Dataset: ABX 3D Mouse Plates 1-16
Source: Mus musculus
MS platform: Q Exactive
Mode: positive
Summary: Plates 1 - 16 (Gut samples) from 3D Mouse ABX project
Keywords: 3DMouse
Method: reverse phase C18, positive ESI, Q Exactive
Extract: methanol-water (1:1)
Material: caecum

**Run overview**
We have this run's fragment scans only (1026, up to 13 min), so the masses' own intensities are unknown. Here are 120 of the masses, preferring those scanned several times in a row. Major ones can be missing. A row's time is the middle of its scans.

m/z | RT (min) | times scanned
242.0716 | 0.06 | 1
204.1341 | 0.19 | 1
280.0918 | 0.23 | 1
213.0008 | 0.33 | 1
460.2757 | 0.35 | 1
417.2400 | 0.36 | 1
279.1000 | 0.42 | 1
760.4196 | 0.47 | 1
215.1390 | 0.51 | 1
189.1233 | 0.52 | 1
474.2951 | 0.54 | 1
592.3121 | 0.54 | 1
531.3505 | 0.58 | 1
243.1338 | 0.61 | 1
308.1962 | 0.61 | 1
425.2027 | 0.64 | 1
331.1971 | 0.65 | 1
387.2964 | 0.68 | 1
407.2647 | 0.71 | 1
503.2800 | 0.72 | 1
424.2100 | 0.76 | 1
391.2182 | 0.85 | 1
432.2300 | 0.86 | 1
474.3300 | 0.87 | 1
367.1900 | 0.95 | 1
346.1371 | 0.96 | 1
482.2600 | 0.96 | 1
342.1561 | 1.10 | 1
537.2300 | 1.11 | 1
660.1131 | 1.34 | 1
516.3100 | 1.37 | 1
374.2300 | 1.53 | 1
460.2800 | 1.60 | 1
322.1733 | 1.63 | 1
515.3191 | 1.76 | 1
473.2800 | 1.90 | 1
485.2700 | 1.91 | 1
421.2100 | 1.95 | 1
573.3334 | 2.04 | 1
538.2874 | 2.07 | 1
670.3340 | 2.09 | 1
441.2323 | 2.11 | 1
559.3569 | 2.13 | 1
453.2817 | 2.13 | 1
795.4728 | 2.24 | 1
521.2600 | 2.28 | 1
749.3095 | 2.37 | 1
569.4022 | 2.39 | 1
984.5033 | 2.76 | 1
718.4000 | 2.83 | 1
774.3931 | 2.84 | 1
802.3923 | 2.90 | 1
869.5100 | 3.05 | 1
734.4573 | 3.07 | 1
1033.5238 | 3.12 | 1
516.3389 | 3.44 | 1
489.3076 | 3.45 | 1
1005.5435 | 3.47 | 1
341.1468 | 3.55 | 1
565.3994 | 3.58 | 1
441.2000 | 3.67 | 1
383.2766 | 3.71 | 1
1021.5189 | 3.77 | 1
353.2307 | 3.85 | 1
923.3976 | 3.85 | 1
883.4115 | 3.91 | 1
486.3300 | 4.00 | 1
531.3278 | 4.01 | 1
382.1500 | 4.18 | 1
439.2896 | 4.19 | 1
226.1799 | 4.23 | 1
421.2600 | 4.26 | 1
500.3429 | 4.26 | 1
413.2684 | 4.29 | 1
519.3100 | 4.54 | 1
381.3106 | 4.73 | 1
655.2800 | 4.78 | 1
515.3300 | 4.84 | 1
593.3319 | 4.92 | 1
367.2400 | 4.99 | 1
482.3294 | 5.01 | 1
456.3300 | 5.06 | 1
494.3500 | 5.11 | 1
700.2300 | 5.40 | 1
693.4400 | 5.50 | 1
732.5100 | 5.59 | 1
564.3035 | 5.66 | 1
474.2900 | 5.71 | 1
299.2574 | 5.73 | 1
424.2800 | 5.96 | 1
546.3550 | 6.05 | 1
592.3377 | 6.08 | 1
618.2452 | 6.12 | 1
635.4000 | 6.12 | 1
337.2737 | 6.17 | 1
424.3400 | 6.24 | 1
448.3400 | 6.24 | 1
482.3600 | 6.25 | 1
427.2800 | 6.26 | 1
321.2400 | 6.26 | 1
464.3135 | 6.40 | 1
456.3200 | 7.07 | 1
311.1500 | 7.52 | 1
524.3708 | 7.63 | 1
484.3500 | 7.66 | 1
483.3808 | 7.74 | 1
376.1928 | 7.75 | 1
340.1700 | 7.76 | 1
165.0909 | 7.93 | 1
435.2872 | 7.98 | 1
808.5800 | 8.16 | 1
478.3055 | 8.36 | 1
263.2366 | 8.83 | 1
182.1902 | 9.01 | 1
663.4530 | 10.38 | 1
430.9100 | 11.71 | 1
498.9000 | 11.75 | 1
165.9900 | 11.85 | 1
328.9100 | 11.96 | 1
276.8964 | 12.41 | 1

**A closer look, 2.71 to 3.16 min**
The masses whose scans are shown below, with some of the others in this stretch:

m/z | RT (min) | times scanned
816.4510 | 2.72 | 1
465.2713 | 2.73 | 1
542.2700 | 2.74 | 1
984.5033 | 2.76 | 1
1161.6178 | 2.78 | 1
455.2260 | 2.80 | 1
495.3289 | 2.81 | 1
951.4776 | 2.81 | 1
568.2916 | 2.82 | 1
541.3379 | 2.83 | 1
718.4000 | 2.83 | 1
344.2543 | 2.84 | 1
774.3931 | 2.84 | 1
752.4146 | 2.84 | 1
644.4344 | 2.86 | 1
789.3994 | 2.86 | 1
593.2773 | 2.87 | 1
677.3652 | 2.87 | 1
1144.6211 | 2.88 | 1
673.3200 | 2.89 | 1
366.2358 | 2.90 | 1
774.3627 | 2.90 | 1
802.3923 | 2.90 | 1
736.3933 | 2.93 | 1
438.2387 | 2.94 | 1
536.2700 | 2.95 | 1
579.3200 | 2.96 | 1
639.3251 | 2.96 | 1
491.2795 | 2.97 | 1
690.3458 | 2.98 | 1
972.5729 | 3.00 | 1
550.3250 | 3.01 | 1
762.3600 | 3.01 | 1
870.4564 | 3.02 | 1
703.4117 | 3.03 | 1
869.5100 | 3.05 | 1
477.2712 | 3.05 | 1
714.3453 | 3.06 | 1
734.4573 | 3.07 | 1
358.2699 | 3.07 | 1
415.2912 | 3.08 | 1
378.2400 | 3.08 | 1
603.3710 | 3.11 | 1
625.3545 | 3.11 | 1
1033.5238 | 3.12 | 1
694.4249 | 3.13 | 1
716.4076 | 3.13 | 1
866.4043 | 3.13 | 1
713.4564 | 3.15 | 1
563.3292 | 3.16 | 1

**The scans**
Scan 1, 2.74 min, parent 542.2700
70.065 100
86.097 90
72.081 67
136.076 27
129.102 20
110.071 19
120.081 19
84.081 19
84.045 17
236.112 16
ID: Ion C25H40N3O10+, likely [M+H]+ of C25H39N3O10; structure open. Confidence 0.83. Class: Carboxylic acids and derivatives.
Candidates for C25H39N3O10 [M+H]+, with the chance of each: CCC(C)C(NC(=O)C(NCC(=O)C(O)C(O)C(O)CO)C(C)O)C(=O)NC(Cc1ccccc1)C(=O)O (in silico), p=0.17; something else, p=0.83
Peak formulas, by exact mass: 70.065 = C4H8N+; 72.081 = C4H10N+; 84.045 = C4H6NO+; 84.081 = C5H10N+; 86.097 = C5H12N+; 110.071 = C5H8N3+; 120.081 = C8H10N+; 136.076 = C8H10NO+; 236.112 = C9H18NO6+

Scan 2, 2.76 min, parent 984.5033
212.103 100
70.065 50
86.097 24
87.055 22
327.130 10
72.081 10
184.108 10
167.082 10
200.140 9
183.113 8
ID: Tentative composition C52H70N7O12+. This ion alone may not settle the call. Confidence 0.53.
Peak formulas, by exact mass: 70.065 = C4H8N+; 72.081 = C4H10N+; 86.097 = C5H12N+; 87.055 = C3H7N2O+; 167.082 = C8H11N2O2+; 183.113 = C9H15N2O2+; 184.108 = C8H14N3O2+; 200.140 = C9H18N3O2+; 212.103 = C9H14N3O3+; 327.130 = C13H19N4O6+

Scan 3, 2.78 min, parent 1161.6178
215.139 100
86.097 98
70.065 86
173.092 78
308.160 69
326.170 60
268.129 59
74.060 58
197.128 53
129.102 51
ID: Tentative composition C50H89N12O17S+. Confidence 0.53.
Peak formulas, by exact mass: 70.065 = C4H8N+; 74.060 = C3H8NO+; 86.097 = C5H12N+; 173.092 = C7H13N2O3+; 215.139 = C10H19N2O3+; 308.160 = C15H22N3O4+; 326.170 = C15H24N3O5+

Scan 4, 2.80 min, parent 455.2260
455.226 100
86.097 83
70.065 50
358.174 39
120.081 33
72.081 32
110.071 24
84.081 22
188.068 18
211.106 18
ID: Ion C22H32N4NaO5+, likely [M+Na]+ of C22H32N4O5; structure open. Confidence 0.88.
Peak formulas, by exact mass: 70.065 = C4H8N+; 72.081 = C4H10N+; 84.081 = C5H10N+; 86.097 = C5H12N+; 110.071 = C5H8N3+; 120.081 = C8H10N+; 188.068 = C9H11NNaO2+; 211.106 = C8H16N2NaO3+; 358.174 = C17H25N3NaO4+ (C5H7NO lost); 455.226 = precursor

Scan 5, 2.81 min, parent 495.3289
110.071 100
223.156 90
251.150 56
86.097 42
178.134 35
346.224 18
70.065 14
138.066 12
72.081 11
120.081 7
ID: Ion C24H43N6O5+, likely [M+H]+ of C24H42N6O5; structure open. Confidence 0.86.
Peak formulas, by exact mass: 70.065 = C4H8N+; 72.081 = C4H10N+; 86.097 = C5H12N+; 110.071 = C5H8N3+; 120.081 = C8H10N+; 138.066 = C6H8N3O+; 178.134 = C10H16N3+; 223.156 = C11H19N4O+; 251.150 = C12H19N4O2+; 346.224 = C18H28N5O2+

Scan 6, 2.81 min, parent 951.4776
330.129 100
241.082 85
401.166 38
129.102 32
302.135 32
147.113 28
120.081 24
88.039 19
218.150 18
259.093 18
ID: Fragments with one fitting formula: 147.113 C6H15N2O2+, 120.081 C8H10N+, 88.039 C3H6NO2+. Possible markers: 120.081 (phenylalanine immonium).

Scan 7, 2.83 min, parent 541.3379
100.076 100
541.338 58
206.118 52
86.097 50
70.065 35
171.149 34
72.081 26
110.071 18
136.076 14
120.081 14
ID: Formula candidates: C30H45N4O5+, score 0.16. Fragments with one fitting formula: 171.149 C9H19N2O+, 136.076 C8H10NO+, 120.081 C8H10N+, 110.071 C5H8N3+, 100.076 C5H10NO+, 86.097 C5H12N+, 72.081 C4H10N+, 70.065 C4H8N+. Possible markers: 110.071 (histidine immonium), 86.097 (leucine or isoleucine immonium), 70.065 (proline immonium).

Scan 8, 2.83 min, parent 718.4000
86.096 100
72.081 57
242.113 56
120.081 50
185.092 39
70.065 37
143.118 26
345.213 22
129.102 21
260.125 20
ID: Tentative composition C31H56N7O12+. Confidence 0.69.
Peak formulas, by exact mass: 70.065 = C4H8N+; 72.081 = C4H10N+; 86.096 = C5H12N+; 120.081 = C8H10N+; 143.118 = C7H15N2O+; 185.092 = C8H13N2O3+; 242.113 = C10H16N3O4+; 345.213 = C15H29N4O5+

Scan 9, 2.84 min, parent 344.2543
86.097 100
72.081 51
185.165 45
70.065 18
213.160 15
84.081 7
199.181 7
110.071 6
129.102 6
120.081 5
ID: Ion C17H34N3O4+, likely [M+H]+ of C17H33N3O4; structure open. Confidence 0.97. Class: Polypeptides.
Candidates for C17H33N3O4 [M+H]+, with the chance of each: Val-Ile-Ile, CCC(C)C(NC(=O)C(NC(=O)C(N)C(C)C)C(C)CC)C(=O)O, p=0.06; Val-Ile-Leu, CCC(C)C(NC(=O)C(N)C(C)C)C(=O)NC(CC(C)C)C(=O)O, p=0.04; Val-Leu-Ile, CCC(C)C(NC(=O)C(CC(C)C)NC(=O)C(N)C(C)C)C(=O)O, p=0.03; something else, p=0.87
Peak formulas, by exact mass: 70.065 = C4H8N+; 72.081 = C4H10N+; 84.081 = C5H10N+; 86.097 = C5H12N+; 110.071 = C5H8N3+; 120.081 = C8H10N+; 185.165 = C10H21N2O+; 199.181 = C11H23N2O+; 213.160 = C11H21N2O2+

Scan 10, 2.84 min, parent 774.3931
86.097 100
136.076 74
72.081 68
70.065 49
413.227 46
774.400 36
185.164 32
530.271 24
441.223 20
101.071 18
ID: Fragments with one fitting formula: 136.076 C8H10NO+, 101.071 C4H9N2O+, 86.097 C5H12N+, 72.081 C4H10N+, 70.065 C4H8N+. Possible markers: 136.076 (tyrosine immonium), 86.097 (leucine or isoleucine immonium), 70.065 (proline immonium).

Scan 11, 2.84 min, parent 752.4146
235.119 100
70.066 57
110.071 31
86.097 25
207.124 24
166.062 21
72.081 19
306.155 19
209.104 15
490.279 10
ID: Fragments with one fitting formula: 110.071 C5H8N3+, 86.097 C5H12N+, 72.081 C4H10N+, 70.066 C4H8N+. Possible markers: 110.071 (histidine immonium), 86.097 (leucine or isoleucine immonium), 70.066 (proline immonium).

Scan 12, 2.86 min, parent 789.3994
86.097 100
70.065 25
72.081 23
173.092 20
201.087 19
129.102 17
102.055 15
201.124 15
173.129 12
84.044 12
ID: Fragments with one fitting formula: 173.129 C8H17N2O2+, 173.092 C7H13N2O3+, 102.055 C4H8NO2+, 86.097 C5H12N+, 84.044 C4H6NO+, 72.081 C4H10N+, 70.065 C4H8N+. Possible markers: 86.097 (leucine or isoleucine immonium), 70.065 (proline immonium).

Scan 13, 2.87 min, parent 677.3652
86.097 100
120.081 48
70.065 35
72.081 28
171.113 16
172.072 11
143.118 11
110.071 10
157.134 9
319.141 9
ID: Fragments with one fitting formula: 172.072 C6H10N3O3+, 171.113 C8H15N2O2+, 157.134 C8H17N2O+, 120.081 C8H10N+, 110.071 C5H8N3+, 86.097 C5H12N+, 72.081 C4H10N+, 70.065 C4H8N+. Possible markers: 120.081 (phenylalanine immonium), 86.097 (leucine or isoleucine immonium), 70.065 (proline immonium).

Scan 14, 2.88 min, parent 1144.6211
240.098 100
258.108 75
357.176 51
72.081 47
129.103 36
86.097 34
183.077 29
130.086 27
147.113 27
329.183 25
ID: Fragments with one fitting formula: 147.113 C6H15N2O2+, 130.086 C6H12NO2+, 86.097 C5H12N+, 72.081 C4H10N+. Possible markers: 86.097 (leucine or isoleucine immonium).

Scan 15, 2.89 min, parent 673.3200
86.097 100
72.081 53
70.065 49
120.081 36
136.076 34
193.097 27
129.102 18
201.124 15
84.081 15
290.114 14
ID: Tentative composition C32H45N6O10+. This ion alone may not settle the call. Confidence 0.64.
Peak formulas, by exact mass: 70.065 = C4H8N+; 72.081 = C4H10N+; 84.081 = C5H10N+; 86.097 = C5H12N+; 120.081 = C8H10N+; 136.076 = C8H10NO+; 193.097 = C10H13N2O2+; 201.124 = C9H17N2O3+; 290.114 = C14H16N3O4+

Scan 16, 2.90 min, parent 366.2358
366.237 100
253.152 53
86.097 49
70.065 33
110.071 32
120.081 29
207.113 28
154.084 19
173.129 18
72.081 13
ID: Appears at about the same time as scan 9, and together they fit one molecule, C17H33N3O4, as [M+H]+ there and [M+Na]+ here. That would make the ion C17H33N3NaO4+.
Peak formulas, by exact mass: 70.065 = C4H8N+; 72.081 = C4H10N+; 86.097 = C5H12N+; 110.071 = C5H8N3+; 120.081 = C8H10N+; 154.084 = C6H13NNaO2+; 173.129 = C8H17N2O2+; 253.152 = C11H22N2NaO3+; 366.237 = precursor

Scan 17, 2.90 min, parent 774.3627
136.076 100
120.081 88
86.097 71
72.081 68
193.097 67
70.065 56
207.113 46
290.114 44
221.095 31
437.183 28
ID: Tentative composition C36H52N7O12+. Confidence 0.55.
Peak formulas, by exact mass: 70.065 = C4H8N+; 72.081 = C4H10N+; 86.097 = C5H12N+; 120.081 = C8H10N+; 136.076 = C8H10NO+; 193.097 = C10H13N2O2+; 207.113 = C11H15N2O2+; 221.095 = C14H11N3+•; 290.114 = C14H16N3O4+

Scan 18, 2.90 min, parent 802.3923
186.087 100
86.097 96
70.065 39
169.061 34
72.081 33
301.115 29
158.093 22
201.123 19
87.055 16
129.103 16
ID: Tentative composition C33H56N9O14+. Confidence 0.58.
Peak formulas, by exact mass: 70.065 = C4H8N+; 72.081 = C4H10N+; 86.097 = C5H12N+; 87.055 = C3H7N2O+; 158.093 = C6H12N3O2+; 169.061 = C7H9N2O3+; 186.087 = C7H12N3O3+; 201.123 = C9H17N2O3+

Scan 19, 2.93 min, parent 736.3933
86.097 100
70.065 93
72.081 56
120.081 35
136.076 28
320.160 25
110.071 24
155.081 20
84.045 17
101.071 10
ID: Fragments with one fitting formula: 155.081 C7H11N2O2+, 136.076 C8H10NO+, 120.081 C8H10N+, 110.071 C5H8N3+, 101.071 C4H9N2O+, 86.097 C5H12N+, 84.045 C4H6NO+, 72.081 C4H10N+, 70.065 C4H8N+. Possible markers: 136.076 (tyrosine immonium), 120.081 (phenylalanine immonium), 110.071 (histidine immonium).

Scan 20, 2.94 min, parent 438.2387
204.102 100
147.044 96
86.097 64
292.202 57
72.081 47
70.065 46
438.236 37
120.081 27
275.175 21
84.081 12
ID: [M+H]+ of C25H31N3O4; best candidate, uncertain: Dicoumaroyl Spermidine, O=C(C=Cc1ccc(O)cc1)NCCCCNCCCNC(=O)C=Cc1ccc(O)cc1. Confidence 0.66.
Candidates for C25H31N3O4 [M+H]+, with the chance of each: Dicoumaroyl Spermidine, O=C(C=Cc1ccc(O)cc1)NCCCCNCCCNC(=O)C=Cc1ccc(O)cc1, p=0.66; O=C1CC(c2ccc(O)cc2)NCCCN(C(=O)C=Cc2ccc(O)cc2)CCCCN1, p=0.05; NCCCNCCCCN(C(=O)C=Cc1ccc(O)cc1)C(=O)C=Cc1ccc(O)cc1, p=0.03; something else, p=0.26
Peak formulas, by exact mass: 70.065 = C4H8N+; 72.081 = C4H10N+; 84.081 = C5H10N+; 86.097 = C5H12N+; 120.081 = C8H10N+; 147.044 = C9H7O2+; 204.102 = C12H14NO2+; 275.175 = C16H23N2O2+; 292.202 = C16H26N3O2+; 438.236 = precursor

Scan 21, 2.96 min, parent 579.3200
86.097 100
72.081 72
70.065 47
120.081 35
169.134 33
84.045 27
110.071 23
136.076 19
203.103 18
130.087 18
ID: Formula candidates: C29H47N4O6S+, score 0.13. Fragments with one fitting formula: 169.134 C9H17N2O+, 136.076 C8H10NO+, 130.087 C6H12NO2+, 120.081 C8H10N+, 110.071 C5H8N3+, 86.097 C5H12N+, 84.045 C4H6NO+, 72.081 C4H10N+, 70.065 C4H8N+. Possible markers: 136.076 (tyrosine immonium), 120.081 (phenylalanine immonium), 110.071 (histidine immonium).

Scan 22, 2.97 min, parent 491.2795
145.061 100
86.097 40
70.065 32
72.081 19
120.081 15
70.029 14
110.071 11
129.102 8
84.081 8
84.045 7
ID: Formula candidates: C24H39N6O3S+, score 0.11. Fragments with one fitting formula: 145.061 C5H9N2O3+, 120.081 C8H10N+, 110.071 C5H8N3+, 86.097 C5H12N+, 84.081 C5H10N+, 84.045 C4H6NO+, 72.081 C4H10N+, 70.065 C4H8N+, 70.029 C3H4NO+. Possible markers: 120.081 (phenylalanine immonium), 86.097 (leucine or isoleucine immonium), 70.065 (proline immonium).

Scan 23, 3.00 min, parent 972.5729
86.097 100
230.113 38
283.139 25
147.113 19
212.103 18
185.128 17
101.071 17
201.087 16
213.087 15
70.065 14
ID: Fragments with one fitting formula: 147.113 C6H15N2O2+, 101.071 C4H9N2O+, 86.097 C5H12N+, 70.065 C4H8N+. Possible markers: 86.097 (leucine or isoleucine immonium).

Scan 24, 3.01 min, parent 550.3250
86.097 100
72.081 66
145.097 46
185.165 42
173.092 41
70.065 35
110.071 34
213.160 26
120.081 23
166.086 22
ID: Ion C27H44N5O7+, likely [M+H]+ of C27H43N5O7; structure open. Confidence 0.74. Class: Carboxylic acids and derivatives.
Peak formulas, by exact mass: 70.065 = C4H8N+; 72.081 = C4H10N+; 86.097 = C5H12N+; 110.071 = C5H8N3+; 120.081 = C8H10N+; 145.097 = C6H13N2O2+; 166.086 = C9H12NO2+; 173.092 = C7H13N2O3+; 185.165 = C10H21N2O+; 213.160 = C11H21N2O2+

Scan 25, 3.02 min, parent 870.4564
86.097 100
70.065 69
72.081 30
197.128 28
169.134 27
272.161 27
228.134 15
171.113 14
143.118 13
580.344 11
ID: Tentative composition C38H64N9O14+. Confidence 0.58.
Peak formulas, by exact mass: 70.065 = C4H8N+; 72.081 = C4H10N+; 86.097 = C5H12N+; 143.118 = C7H15N2O+; 169.134 = C9H17N2O+; 171.113 = C8H15N2O2+; 197.128 = C10H17N2O2+; 228.134 = C10H18N3O3+; 272.161 = C12H22N3O4+

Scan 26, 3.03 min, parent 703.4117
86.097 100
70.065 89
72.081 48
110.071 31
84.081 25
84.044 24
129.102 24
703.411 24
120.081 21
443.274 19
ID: Ion C32H56N8NaO8+, likely [M+Na]+ of C32H56N8O8; structure open. This ion alone may not settle the call. Confidence 0.70.
Peak formulas, by exact mass: 70.065 = C4H8N+; 72.081 = C4H10N+; 84.044 = C4H6NO+; 84.081 = C5H10N+; 86.097 = C5H12N+; 110.071 = C5H8N3+; 120.081 = C8H10N+; 703.411 = precursor

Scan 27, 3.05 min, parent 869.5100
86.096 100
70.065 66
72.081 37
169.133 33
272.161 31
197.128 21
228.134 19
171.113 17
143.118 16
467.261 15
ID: Fragments with one fitting formula: 171.113 C8H15N2O2+, 143.118 C7H15N2O+, 86.096 C5H12N+, 72.081 C4H10N+, 70.065 C4H8N+. Possible markers: 86.096 (leucine or isoleucine immonium), 70.065 (proline immonium).

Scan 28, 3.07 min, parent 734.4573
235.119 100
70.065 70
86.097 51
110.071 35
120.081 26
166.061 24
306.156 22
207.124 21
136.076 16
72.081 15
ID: Ion C35H60N9O8+, likely [M+H]+ of C35H59N9O8; structure open. A better scan would help confirm this. Confidence 0.77.
Peak formulas, by exact mass: 70.065 = C4H8N+; 72.081 = C4H10N+; 86.097 = C5H12N+; 110.071 = C5H8N3+; 120.081 = C8H10N+; 136.076 = C8H10NO+; 166.061 = C7H8N3O2+; 207.124 = C10H15N4O+; 235.119 = C11H15N4O2+

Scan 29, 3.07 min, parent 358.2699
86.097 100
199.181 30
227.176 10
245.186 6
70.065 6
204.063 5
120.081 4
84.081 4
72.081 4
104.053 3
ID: Ion C18H36N3O4+, likely [M+H]+ of C18H35N3O4; structure open. Confidence 0.98.
Candidates for C18H35N3O4 [M+H]+, with the chance of each: Leu-leu-leu, CC(C)CC(N)C(=O)NC(CC(C)C)C(=O)NC(CC(C)C)C(=O)O, p=0.15; Ile-Ile-Ile, CCC(C)C(N)C(=O)NC(C(=O)NC(C(=O)O)C(C)CC)C(C)CC, p=0.04; something else, p=0.81
Peak formulas, by exact mass: 70.065 = C4H8N+; 86.097 = C5H12N+; 120.081 = C8H10N+; 199.181 = C11H23N2O+; 227.176 = C12H23N2O2+; 245.186 = C12H25N2O3+

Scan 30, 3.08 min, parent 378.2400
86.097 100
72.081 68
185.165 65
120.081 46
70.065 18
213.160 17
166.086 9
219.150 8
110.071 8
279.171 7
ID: Ion C20H32N3O4+, likely [M+H]+ of C20H31N3O4; structure open. Confidence 1.00. Class: Polypeptides.
Candidates for C20H31N3O4 [M+H]+, with the chance of each: Val-Leu-Phe, CC(C)CC(NC(=O)C(N)C(C)C)C(=O)NC(Cc1ccccc1)C(=O)O, p=0.19; Val-Ile-Phe, CCC(C)C(NC(=O)C(N)C(C)C)C(=O)NC(Cc1ccccc1)C(=O)O, p=0.08; something else, p=0.73
Peak formulas, by exact mass: 70.065 = C4H8N+; 72.081 = C4H10N+; 86.097 = C5H12N+; 110.071 = C5H8N3+; 120.081 = C8H10N+; 166.086 = C9H12NO2+; 185.165 = C10H21N2O+; 213.160 = C11H21N2O2+; 219.150 = C13H19N2O+; 279.171 = C15H23N2O3+ (C5H9NO lost)

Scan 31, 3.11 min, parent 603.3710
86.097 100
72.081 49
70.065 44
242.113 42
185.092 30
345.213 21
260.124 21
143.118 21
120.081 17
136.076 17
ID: Tentative composition C27H51N6O9+. Confidence 0.62.
Peak formulas, by exact mass: 70.065 = C4H8N+; 72.081 = C4H10N+; 86.097 = C5H12N+; 120.081 = C8H10N+; 136.076 = C8H10NO+; 143.118 = C7H15N2O+; 185.092 = C8H13N2O3+; 242.113 = C10H16N3O4+; 260.124 = C10H18N3O5+; 345.213 = C15H29N4O5+

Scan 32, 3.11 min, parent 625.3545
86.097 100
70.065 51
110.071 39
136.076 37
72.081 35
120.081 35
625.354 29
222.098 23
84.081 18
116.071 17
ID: Formula candidates: C29H49N6O9+, score 0.21. Fragments with one fitting formula: 136.076 C8H10NO+, 120.081 C8H10N+, 116.071 C5H10NO2+, 110.071 C5H8N3+, 86.097 C5H12N+, 84.081 C5H10N+, 72.081 C4H10N+, 70.065 C4H8N+. Possible markers: 136.076 (tyrosine immonium), 120.081 (phenylalanine immonium), 110.071 (histidine immonium).

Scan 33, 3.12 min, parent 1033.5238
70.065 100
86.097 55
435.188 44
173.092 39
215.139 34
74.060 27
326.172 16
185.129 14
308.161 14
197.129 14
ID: Fragments with one fitting formula: 173.092 C7H13N2O3+, 86.097 C5H12N+, 74.060 C3H8NO+, 70.065 C4H8N+. Possible markers: 86.097 (leucine or isoleucine immonium), 70.065 (proline immonium).

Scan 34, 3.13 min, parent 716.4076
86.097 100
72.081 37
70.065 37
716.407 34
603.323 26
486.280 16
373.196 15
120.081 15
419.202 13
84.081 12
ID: Ion C32H55N9NaO8+, likely [M+Na]+ of C32H55N9O8; structure open. This ion alone may not settle the call. Confidence 0.85.
Peak formulas, by exact mass: 70.065 = C4H8N+; 72.081 = C4H10N+; 84.081 = C5H10N+; 86.097 = C5H12N+; 120.081 = C8H10N+; 603.323 = C26H44N8NaO7+; 716.407 = precursor

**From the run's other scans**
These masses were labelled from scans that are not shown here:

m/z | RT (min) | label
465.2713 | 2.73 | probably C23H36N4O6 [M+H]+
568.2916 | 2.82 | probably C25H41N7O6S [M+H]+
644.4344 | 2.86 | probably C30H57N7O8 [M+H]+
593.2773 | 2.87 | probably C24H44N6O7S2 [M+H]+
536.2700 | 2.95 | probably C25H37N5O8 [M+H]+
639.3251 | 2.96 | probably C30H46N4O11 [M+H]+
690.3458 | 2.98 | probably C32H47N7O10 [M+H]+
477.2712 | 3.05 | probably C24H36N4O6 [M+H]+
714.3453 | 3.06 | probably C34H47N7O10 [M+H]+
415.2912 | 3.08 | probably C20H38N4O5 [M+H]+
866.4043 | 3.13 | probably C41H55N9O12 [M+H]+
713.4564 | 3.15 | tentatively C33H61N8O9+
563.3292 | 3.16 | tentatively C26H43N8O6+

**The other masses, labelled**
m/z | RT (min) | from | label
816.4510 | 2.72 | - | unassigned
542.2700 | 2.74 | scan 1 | probably C25H39N3O10 [M+H]+
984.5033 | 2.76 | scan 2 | tentatively C52H70N7O12+
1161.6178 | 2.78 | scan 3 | tentatively C50H89N12O17S+
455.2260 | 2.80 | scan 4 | probably C22H32N4O5 [M+Na]+
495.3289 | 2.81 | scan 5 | probably C24H42N6O5 [M+H]+
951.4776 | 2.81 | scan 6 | unassigned
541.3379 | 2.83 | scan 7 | unassigned
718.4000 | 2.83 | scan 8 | tentatively C31H56N7O12+
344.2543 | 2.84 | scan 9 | probably C17H33N3O4 [M+H]+
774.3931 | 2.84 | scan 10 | unassigned
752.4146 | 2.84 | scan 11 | unassigned
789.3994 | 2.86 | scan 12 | unassigned
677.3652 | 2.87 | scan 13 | unassigned
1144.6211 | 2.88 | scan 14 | unassigned
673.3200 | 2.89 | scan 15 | tentatively C32H45N6O10+
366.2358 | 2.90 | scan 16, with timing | probably [M+Na]+ of the molecule that gives 344.2543 (C17H33N3O4)
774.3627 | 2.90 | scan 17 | tentatively C36H52N7O12+
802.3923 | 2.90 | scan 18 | tentatively C33H56N9O14+
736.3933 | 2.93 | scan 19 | unassigned
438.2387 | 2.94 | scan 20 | tentatively Dicoumaroyl Spermidine, C25H31N3O4 [M+H]+
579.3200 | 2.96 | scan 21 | unassigned
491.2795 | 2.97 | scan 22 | unassigned
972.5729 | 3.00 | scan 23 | unassigned
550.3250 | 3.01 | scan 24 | probably C27H43N5O7 [M+H]+
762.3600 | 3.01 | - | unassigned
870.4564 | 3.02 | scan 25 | tentatively C38H64N9O14+
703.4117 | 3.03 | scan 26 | probably C32H56N8O8 [M+Na]+
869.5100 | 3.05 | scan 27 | unassigned
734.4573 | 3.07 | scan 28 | probably C35H59N9O8 [M+H]+
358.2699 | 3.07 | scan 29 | probably C18H35N3O4 [M+H]+
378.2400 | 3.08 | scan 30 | probably C20H31N3O4 [M+H]+
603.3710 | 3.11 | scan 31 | tentatively C27H51N6O9+
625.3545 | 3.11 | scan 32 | unassigned
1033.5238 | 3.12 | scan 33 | unassigned
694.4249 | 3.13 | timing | probably [M+H]+ of the molecule that gives 716.4076 (C32H55N9O8)
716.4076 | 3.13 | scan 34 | probably C32H55N9O8 [M+Na]+

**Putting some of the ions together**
- At 2.84 min, 2 masses probably come from one molecule, C17H33N3O4: 344.2543 [M+H]+ and 366.2358 [M+Na]+.
- At 3.13 min, 2 masses probably come from one molecule, C32H55N9O8: 716.4076 [M+Na]+ and 694.4249 [M+H]+.